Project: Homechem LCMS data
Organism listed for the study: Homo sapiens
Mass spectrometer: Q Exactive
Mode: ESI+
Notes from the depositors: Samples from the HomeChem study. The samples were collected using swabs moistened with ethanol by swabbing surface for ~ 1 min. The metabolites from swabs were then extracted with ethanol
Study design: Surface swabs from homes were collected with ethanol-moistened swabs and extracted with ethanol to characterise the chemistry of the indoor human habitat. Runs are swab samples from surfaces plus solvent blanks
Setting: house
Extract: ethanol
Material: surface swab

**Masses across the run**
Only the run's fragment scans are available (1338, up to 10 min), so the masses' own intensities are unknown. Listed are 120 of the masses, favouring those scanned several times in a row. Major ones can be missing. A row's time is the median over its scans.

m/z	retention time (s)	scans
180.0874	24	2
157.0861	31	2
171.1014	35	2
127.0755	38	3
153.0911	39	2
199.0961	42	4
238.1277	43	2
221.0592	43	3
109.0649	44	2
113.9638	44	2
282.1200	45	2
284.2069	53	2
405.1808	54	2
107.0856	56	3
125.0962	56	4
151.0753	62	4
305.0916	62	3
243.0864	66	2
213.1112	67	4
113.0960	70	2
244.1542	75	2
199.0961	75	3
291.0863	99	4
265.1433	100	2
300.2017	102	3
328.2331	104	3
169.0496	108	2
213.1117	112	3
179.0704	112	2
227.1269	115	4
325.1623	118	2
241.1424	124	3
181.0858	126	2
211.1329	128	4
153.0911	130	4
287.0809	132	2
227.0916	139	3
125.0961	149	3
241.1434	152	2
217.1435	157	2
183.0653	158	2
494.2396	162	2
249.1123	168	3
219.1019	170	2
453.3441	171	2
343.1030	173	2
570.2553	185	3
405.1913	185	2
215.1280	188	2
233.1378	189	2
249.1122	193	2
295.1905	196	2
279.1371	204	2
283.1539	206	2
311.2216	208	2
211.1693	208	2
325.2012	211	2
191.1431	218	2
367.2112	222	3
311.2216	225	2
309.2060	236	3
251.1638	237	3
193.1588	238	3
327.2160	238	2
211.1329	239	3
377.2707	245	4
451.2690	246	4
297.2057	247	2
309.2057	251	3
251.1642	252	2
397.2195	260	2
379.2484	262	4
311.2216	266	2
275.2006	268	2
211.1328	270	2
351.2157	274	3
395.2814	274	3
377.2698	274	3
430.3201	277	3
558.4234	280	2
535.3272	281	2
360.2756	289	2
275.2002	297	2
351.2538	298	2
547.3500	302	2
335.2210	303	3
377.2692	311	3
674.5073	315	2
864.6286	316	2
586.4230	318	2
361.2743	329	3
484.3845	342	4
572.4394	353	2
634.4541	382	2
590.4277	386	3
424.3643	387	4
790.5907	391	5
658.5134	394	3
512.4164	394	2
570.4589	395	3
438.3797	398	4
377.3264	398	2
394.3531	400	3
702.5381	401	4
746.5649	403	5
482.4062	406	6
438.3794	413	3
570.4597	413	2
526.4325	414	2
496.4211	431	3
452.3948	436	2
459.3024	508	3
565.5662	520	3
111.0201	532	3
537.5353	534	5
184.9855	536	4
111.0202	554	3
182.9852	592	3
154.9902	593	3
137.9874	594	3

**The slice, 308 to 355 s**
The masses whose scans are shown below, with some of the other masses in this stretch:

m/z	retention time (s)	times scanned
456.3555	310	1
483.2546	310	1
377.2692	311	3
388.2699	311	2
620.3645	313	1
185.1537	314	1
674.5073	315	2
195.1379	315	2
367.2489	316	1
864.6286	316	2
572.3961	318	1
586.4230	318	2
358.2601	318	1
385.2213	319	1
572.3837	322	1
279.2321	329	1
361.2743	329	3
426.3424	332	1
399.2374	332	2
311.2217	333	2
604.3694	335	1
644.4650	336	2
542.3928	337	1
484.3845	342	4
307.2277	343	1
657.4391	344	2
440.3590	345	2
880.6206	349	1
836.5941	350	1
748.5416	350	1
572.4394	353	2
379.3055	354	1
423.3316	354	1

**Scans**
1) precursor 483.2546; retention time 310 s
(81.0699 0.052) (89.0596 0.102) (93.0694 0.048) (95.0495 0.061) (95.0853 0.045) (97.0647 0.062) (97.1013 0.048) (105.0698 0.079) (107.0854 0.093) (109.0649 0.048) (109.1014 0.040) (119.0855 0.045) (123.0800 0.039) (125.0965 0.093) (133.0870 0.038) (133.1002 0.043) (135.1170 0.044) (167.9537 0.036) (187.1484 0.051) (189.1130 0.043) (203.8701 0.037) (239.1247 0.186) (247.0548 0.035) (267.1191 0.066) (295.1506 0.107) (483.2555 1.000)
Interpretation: Tentative composition C23H40NaO9+. This ion alone may not settle the call.
Peak formulas, by exact mass:
  483.2555 = C23H40NaO9+ precursor
  295.1506 = C14H24NaO5+ loss of C9H16O4
  239.1247 = C11H20NaO4+
  189.1130 = C9H17O4+
  187.1484 = C14H19+
  135.1170 = C10H15+
  133.1002 = C10H13+
  125.0965 = C8H13O+
  123.0800 = C8H11O+
  119.0855 = C9H11+
  109.1014 = C8H13+
  109.0649 = C7H9O+
  107.0854 = C8H11+
  105.0698 = C8H9+
  97.1013 = C7H13+
  97.0647 = C6H9O+
  95.0853 = C7H11+
  95.0495 = C6H7O+
  93.0694 = C7H9+
  89.0596 = C4H9O2+
  81.0699 = C6H9+

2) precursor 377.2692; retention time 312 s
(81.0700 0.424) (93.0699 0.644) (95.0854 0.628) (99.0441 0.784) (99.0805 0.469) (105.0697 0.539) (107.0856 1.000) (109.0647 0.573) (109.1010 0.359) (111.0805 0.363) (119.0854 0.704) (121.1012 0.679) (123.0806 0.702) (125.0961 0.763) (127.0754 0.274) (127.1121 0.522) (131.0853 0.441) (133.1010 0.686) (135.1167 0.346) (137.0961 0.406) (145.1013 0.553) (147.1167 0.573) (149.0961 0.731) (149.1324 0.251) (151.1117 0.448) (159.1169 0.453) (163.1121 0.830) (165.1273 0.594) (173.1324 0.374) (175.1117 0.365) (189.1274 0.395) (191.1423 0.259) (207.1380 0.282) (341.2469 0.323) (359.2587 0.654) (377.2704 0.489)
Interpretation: Tentative composition C23H37O4+. A better scan would help confirm this.
Peak formulas, by exact mass:
  377.2704 = C23H37O4+ precursor
  359.2587 = C23H35O3+ loss of H2O
  341.2469 = C23H33O2+ loss of 2 H2O
  207.1380 = C13H19O2+ loss of C10H18O2
  191.1423 = C13H19O+ loss of C10H18O3
  189.1274 = C13H17O+ loss of C10H20O3
  175.1117 = C12H15O+
  173.1324 = C13H17+
  165.1273 = C11H17O+
  163.1121 = C11H15O+
  159.1169 = C12H15+
  151.1117 = C10H15O+
  149.1324 = C11H17+
  149.0961 = C10H13O+
  147.1167 = C11H15+
  145.1013 = C11H13+
  137.0961 = C9H13O+
  135.1167 = C10H15+
  133.1010 = C10H13+
  131.0853 = C10H11+
  127.1121 = C8H15O+
  127.0754 = C7H11O2+
  125.0961 = C8H13O+
  123.0806 = C8H11O+
  121.1012 = C9H13+
  119.0854 = C9H11+
  111.0805 = C7H11O+
  109.1010 = C8H13+
  109.0647 = C7H9O+
  107.0856 = C8H11+
  105.0697 = C8H9+
  99.0805 = C6H11O+
  99.0441 = C5H7O2+
  95.0854 = C7H11+
  93.0699 = C7H9+
  81.0700 = C6H9+

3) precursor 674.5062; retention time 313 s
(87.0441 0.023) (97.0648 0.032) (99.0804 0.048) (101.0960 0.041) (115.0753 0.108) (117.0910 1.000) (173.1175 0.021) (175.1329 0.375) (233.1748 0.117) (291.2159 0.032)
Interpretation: Likely PPG (11), CC(O)COC(C)COC(C)COC(C)COC(C)COC(C)COC(C)COC(C)COC(C)COC(C)COC(C)CO (C33H68O12, [M+NH4]+). Class: Organooxygen compounds.
Structure candidates for C33H68O12 [M+NH4]+, most likely first:
  71% PPG (11), CC(O)COC(C)COC(C)COC(C)COC(C)COC(C)COC(C)COC(C)COC(C)COC(C)COC(C)CO
  29% something else
Peak formulas, by exact mass:
  233.1748 = C12H25O4+
  175.1329 = C9H19O3+
  117.0910 = C6H13O2+
  115.0753 = C6H11O2+
  101.0960 = C6H13O+
  99.0804 = C6H11O+

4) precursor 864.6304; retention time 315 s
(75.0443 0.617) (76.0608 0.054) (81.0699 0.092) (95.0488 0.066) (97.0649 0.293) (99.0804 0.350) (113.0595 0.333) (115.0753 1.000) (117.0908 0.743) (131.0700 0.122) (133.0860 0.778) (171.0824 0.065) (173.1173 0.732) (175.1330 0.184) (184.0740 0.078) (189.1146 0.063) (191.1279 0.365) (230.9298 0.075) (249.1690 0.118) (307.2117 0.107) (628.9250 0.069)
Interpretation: C42H90NO16+; most likely C42H86O16 as [M+NH4]+. No structure assigned.
Peak formulas, by exact mass:
  307.2117 = C15H31O6+
  249.1690 = C12H25O5+
  191.1279 = C9H19O4+
  175.1330 = C9H19O3+
  173.1173 = C9H17O3+
  133.0860 = C6H13O3+
  131.0700 = C6H11O3+
  117.0908 = C6H13O2+
  115.0753 = C6H11O2+
  113.0595 = C6H9O2+
  99.0804 = C6H11O+
  97.0649 = C6H9O+
  95.0488 = C6H7O+
  81.0699 = C6H9+
  75.0443 = C3H7O2+

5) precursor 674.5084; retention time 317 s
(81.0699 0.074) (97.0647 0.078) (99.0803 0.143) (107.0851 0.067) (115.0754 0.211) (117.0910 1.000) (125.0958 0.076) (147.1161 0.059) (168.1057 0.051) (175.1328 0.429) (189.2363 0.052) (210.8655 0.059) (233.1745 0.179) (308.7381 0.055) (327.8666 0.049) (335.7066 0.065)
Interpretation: [M+NH4]+ of C33H68O12; best candidate, uncertain: PPG (11), CC(O)COC(C)COC(C)COC(C)COC(C)COC(C)COC(C)COC(C)COC(C)COC(C)COC(C)CO. Class: Organooxygen compounds.
Structure candidates for C33H68O12 [M+NH4]+, most likely first:
  69% PPG (11), CC(O)COC(C)COC(C)COC(C)COC(C)COC(C)COC(C)COC(C)COC(C)COC(C)COC(C)CO
  31% something else
Peak formulas, by exact mass:
  233.1745 = C12H25O4+
  175.1328 = C9H19O3+
  147.1161 = C11H15+
  125.0958 = C8H13O+
  117.0910 = C6H13O2+
  115.0754 = C6H11O2+
  107.0851 = C8H11+
  99.0803 = C6H11O+
  97.0647 = C6H9O+
  81.0699 = C6H9+

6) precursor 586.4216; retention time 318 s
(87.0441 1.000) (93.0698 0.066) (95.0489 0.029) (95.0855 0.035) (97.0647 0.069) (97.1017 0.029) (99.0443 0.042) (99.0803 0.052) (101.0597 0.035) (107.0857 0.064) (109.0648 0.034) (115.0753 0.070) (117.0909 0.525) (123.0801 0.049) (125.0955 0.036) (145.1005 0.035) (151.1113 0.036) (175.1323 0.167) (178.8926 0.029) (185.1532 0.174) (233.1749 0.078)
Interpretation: By mass alone: 117.0909 C6H13O2+, 115.0753 C6H11O2+, 107.0857 C8H11+, 99.0803 C6H11O+, 97.0647 C6H9O+, 93.0698 C7H9+, 87.0441 C4H7O2+. Candidate ion formulas, none certain: C34H56N3O5+, score 0.38.

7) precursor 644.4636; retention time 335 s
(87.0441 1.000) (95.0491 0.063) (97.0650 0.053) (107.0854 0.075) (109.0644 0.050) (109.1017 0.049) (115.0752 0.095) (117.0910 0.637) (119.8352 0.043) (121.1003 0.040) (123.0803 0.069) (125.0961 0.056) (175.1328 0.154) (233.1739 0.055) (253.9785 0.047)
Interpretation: By mass alone: 125.0961 C8H13O+, 123.0803 C8H11O+, 117.0910 C6H13O2+, 115.0752 C6H11O2+, 107.0854 C8H11+, 97.0650 C6H9O+, 95.0491 C6H7O+, 87.0441 C4H7O2+. Candidate ion formulas, none certain: C37H62N3O6+, score 0.45; C35H67NO7P+, score 0.43.

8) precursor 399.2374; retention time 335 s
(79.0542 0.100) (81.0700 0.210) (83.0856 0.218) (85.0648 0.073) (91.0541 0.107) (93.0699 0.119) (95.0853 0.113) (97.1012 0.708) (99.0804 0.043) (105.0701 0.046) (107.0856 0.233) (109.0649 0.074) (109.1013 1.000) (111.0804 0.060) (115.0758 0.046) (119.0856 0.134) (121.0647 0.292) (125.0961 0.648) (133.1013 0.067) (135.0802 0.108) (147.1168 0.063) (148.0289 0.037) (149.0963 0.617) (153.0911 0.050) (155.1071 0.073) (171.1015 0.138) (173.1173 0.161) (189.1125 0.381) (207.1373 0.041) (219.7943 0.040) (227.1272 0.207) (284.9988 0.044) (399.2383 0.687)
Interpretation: Tentative composition C21H35O7+. May be an in-source fragment.
Peak formulas, by exact mass:
  399.2383 = C21H35O7+ precursor
  227.1272 = C12H19O4+ loss of C9H16O3
  207.1373 = C13H19O2+ loss of C8H16O5
  189.1125 = C9H17O4+
  173.1173 = C9H17O3+
  171.1015 = C9H15O3+
  155.1071 = C9H15O2+
  153.0911 = C9H13O2+
  149.0963 = C10H13O+
  147.1168 = C11H15+
  135.0802 = C9H11O+
  133.1013 = C10H13+
  125.0961 = C8H13O+
  121.0647 = C8H9O+
  119.0856 = C9H11+
  115.0758 = C6H11O2+
  111.0804 = C7H11O+
  109.1013 = C8H13+
  109.0649 = C7H9O+
  107.0856 = C8H11+
  105.0701 = C8H9+
  99.0804 = C6H11O+
  97.1012 = C7H13+
  95.0853 = C7H11+
  93.0699 = C7H9+
  91.0541 = C7H7+
  85.0648 = C5H9O+
  83.0856 = C6H11+
  81.0700 = C6H9+
  79.0542 = C6H7+

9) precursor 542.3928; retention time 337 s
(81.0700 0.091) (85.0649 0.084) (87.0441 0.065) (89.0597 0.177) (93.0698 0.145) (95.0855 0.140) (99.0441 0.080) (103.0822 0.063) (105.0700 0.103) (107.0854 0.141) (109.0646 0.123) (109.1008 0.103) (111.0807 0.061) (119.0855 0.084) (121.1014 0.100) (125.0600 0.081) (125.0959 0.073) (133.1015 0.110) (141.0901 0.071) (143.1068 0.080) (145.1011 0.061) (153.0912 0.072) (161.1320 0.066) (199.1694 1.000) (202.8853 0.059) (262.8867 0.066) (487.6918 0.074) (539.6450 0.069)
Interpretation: Tentative composition C26H56NO10+. A better scan would help confirm this.
Structure candidates for C26H52O10 [M+NH4]+, most likely first:
  44% CCCCCCCCCC(=O)OCCOCCOCCOCCOCCOCCOCCOCCO
  56% something else
Peak formulas, by exact mass:
  199.1694 = C12H23O2+
  161.1320 = C12H17+
  153.0912 = C9H13O2+
  145.1011 = C11H13+
  143.1068 = C8H15O2+
  141.0901 = C8H13O2+
  133.1015 = C10H13+
  125.0959 = C8H13O+
  125.0600 = C7H9O2+
  121.1014 = C9H13+
  119.0855 = C9H11+
  111.0807 = C7H11O+
  109.1008 = C8H13+
  109.0646 = C7H9O+
  107.0854 = C8H11+
  105.0700 = C8H9+
  99.0441 = C5H7O2+
  95.0855 = C7H11+
  93.0698 = C7H9+
  89.0597 = C4H9O2+
  87.0441 = C4H7O2+
  85.0649 = C5H9O+
  81.0700 = C6H9+

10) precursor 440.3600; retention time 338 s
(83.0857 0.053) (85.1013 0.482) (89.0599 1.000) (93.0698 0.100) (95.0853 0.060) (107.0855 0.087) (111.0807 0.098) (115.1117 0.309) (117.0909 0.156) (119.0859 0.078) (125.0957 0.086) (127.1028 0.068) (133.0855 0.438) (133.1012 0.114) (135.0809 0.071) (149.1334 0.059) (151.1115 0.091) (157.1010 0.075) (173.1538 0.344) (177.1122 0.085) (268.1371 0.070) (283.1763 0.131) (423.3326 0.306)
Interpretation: Tentatively CCCCCCCCCCOCCOCCOCCOCCOCCOCCO or a related isomer (C22H46O7, [M+NH4]+). Class: Organooxygen compounds.
Structure candidates for C22H46O7 [M+NH4]+, most likely first:
  44% CCCCCCCCCCOCCOCCOCCOCCOCCOCCO
  5% CC(C)CCCCCCCOCCOCCOCCOCCOCCOCCO
  51% something else
Peak formulas, by exact mass:
  423.3326 = C22H47O7+ loss of NH3
  283.1763 = C12H27O7+ loss of C10H23N
  177.1122 = C8H17O4+
  173.1538 = C10H21O2+
  157.1010 = C12H13+
  151.1115 = C10H15O+
  149.1334 = C11H17+
  135.0809 = C9H11O+
  133.1012 = C10H13+
  133.0855 = C6H13O3+
  125.0957 = C8H13O+
  119.0859 = C9H11+
  117.0909 = C6H13O2+
  115.1117 = C7H15O+
  111.0807 = C7H11O+
  107.0855 = C8H11+
  95.0853 = C7H11+
  93.0698 = C7H9+
  89.0599 = C4H9O2+
  85.1013 = C6H13+
  83.0857 = C6H11+

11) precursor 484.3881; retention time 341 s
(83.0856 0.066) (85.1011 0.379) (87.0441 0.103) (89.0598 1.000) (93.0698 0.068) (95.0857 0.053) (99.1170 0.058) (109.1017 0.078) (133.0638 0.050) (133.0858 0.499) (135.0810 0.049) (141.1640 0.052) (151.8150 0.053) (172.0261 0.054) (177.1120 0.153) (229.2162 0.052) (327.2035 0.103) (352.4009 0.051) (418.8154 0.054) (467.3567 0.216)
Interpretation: By mass alone: 141.1640 C10H21+, 133.0858 C6H13O3+, 109.1017 C8H13+, 99.1170 C7H15+, 95.0857 C7H11+, 93.0698 C7H9+, 89.0598 C4H9O2+, 87.0441 C4H7O2+, 85.1011 C6H13+, 83.0856 C6H11+.

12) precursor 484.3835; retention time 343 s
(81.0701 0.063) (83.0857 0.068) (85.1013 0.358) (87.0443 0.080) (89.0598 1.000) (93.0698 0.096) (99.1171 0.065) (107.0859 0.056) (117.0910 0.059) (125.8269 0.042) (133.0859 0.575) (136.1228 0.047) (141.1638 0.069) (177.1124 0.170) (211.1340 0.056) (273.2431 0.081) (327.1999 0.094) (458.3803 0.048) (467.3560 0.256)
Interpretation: Tentatively CCCCCCCCCCOCCOCCOCCOCCOCCOCCOCCO or a related isomer (C24H50O8, [M+NH4]+). Class: Organooxygen compounds.
Peak formulas, by exact mass:
  467.3560 = C24H51O8+ loss of NH3
  177.1124 = C8H17O4+
  141.1638 = C10H21+
  133.0859 = C6H13O3+
  117.0910 = C6H13O2+
  107.0859 = C8H11+
  99.1171 = C7H15+
  93.0698 = C7H9+
  89.0598 = C4H9O2+
  87.0443 = C4H7O2+
  85.1013 = C6H13+
  83.0857 = C6H11+
  81.0701 = C6H9+

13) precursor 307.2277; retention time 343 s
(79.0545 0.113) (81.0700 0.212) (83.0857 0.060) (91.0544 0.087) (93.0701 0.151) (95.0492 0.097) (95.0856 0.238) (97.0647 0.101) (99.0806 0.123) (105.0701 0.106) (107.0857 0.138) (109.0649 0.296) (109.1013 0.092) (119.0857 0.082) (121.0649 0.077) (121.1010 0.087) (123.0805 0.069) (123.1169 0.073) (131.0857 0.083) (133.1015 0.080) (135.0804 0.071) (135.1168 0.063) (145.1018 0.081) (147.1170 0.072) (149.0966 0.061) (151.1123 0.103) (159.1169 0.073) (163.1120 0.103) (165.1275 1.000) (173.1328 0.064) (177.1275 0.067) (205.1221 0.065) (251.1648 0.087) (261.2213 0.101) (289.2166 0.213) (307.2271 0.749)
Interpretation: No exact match. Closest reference: FA 18:3;O ([M+H-H2O]+ 277.2162), shifted by +30.0106 (+CH2O). (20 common, 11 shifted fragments) That gives C19H31O3+. The scaffold is a hypothesis.
Peak formulas, by exact mass:
  307.2271 = C19H31O3+ precursor
  251.1648 = C15H23O3+ loss of C4H8
  205.1221 = C13H17O2+ loss of C6H14O
  177.1275 = C12H17O+ loss of C7H14O2
  173.1328 = C13H17+ loss of C6H14O3
  165.1275 = C11H17O+ loss of C8H14O2
  163.1120 = C11H15O+ loss of C8H16O2
  159.1169 = C12H15+ loss of C7H16O3
  151.1123 = C10H15O+ loss of C9H16O2
  149.0966 = C10H13O+ loss of C9H18O2
  147.1170 = C11H15+ loss of C8H16O3
  145.1018 = C11H13+ loss of C8H18O3
  135.1168 = C10H15+ loss of C9H16O3
  135.0804 = C9H11O+ loss of C10H20O2
  133.1015 = C10H13+ loss of C9H18O3
  131.0857 = C10H11+ loss of C9H20O3
  123.1169 = C9H15+ loss of C10H16O3
  123.0805 = C8H11O+ loss of C11H20O2
  121.1010 = C9H13+ loss of C10H18O3
  121.0649 = C8H9O+ loss of C11H22O2
  119.0857 = C9H11+ loss of C10H20O3
  109.1013 = C8H13+ loss of C11H18O3
  109.0649 = C7H9O+ loss of C12H22O2
  107.0857 = C8H11+
  105.0701 = C8H9+
  99.0806 = C6H11O+
  97.0647 = C6H9O+
  95.0856 = C7H11+
  95.0492 = C6H7O+
  93.0701 = C7H9+
  91.0544 = C7H7+
  83.0857 = C6H11+
  81.0700 = C6H9+
  79.0545 = C6H7+

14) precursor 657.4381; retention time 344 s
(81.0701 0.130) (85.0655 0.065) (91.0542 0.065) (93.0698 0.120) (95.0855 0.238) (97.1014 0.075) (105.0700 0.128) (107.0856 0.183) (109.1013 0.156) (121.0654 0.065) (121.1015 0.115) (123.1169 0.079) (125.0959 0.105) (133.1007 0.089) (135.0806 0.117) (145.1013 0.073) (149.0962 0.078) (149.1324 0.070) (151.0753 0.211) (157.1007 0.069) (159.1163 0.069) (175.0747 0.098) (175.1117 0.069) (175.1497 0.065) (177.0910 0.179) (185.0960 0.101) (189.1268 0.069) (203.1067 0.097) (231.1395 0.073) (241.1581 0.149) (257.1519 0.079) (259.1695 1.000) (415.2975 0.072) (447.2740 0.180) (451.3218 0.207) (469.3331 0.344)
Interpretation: By mass alone: 159.1163 C12H15+, 157.1007 C12H13+, 149.1324 C11H17+, 149.0962 C10H13O+, 145.1013 C11H13+, 135.0806 C9H11O+, 133.1007 C10H13+, 125.0959 C8H13O+, 123.1169 C9H15+, 121.1015 C9H13+, 121.0654 C8H9O+, 109.1013 C8H13+, 107.0856 C8H11+, 105.0700 C8H9+, 97.1014 C7H13+, 95.0855 C7H11+, 93.0698 C7H9+, 91.0542 C7H7+, 81.0701 C6H9+. Candidate ion formulas, none certain: C39H61O8+, score 0.29.

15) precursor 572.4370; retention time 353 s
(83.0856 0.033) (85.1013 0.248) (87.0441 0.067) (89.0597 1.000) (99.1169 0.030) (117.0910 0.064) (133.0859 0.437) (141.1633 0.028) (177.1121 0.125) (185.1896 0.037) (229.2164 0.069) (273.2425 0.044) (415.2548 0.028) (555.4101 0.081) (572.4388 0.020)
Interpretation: Tentatively CCCCCCCCCCOCCOCCOCCOCCOCCOCCOCCOCCOCCO or a related isomer (C28H58O10, [M+NH4]+). Class: Organooxygen compounds.
Peak formulas, by exact mass:
  572.4388 = C28H62NO10+ precursor
  555.4101 = C28H59O10+ loss of NH3
  273.2425 = C16H33O3+
  229.2164 = C14H29O2+
  177.1121 = C8H17O4+
  133.0859 = C6H13O3+
  117.0910 = C6H13O2+
  89.0597 = C4H9O2+
  87.0441 = C4H7O2+
  85.1013 = C6H13+

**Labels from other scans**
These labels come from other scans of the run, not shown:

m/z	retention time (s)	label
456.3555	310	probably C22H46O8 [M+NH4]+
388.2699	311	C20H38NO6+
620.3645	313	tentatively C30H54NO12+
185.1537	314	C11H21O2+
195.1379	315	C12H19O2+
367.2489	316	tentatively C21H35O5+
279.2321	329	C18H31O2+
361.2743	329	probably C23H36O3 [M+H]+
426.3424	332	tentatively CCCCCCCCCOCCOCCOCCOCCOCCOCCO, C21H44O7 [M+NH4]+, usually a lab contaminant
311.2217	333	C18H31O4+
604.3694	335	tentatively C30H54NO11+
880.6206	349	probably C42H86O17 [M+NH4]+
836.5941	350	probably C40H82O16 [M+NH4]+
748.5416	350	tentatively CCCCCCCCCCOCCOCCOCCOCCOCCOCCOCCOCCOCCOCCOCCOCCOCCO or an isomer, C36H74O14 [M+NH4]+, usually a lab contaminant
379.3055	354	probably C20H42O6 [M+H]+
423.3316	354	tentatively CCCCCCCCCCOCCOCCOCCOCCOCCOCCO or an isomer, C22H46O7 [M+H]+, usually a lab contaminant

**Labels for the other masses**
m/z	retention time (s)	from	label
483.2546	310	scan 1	tentatively C23H40NaO9+
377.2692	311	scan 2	tentatively C23H37O4+
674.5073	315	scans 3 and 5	likely PPG (11), C33H68O12 [M+NH4]+, usually a lab contaminant
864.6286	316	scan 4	probably C42H86O16 [M+NH4]+
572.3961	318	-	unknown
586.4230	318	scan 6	unknown
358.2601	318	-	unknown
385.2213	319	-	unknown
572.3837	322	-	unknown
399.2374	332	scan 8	tentatively C21H35O7+
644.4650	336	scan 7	unknown
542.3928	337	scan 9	tentatively C26H56NO10+
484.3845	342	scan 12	tentatively CCCCCCCCCCOCCOCCOCCOCCOCCOCCOCCO or an isomer, C24H50O8 [M+NH4]+, usually a lab contaminant
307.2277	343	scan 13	C19H31O3+
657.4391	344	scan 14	unknown
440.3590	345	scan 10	tentatively CCCCCCCCCCOCCOCCOCCOCCOCCOCCO or an isomer, C22H46O7 [M+NH4]+, usually a lab contaminant
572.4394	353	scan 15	tentatively CCCCCCCCCCOCCOCCOCCOCCOCCOCCOCCOCCOCCO or an isomer, C28H58O10 [M+NH4]+, usually a lab contaminant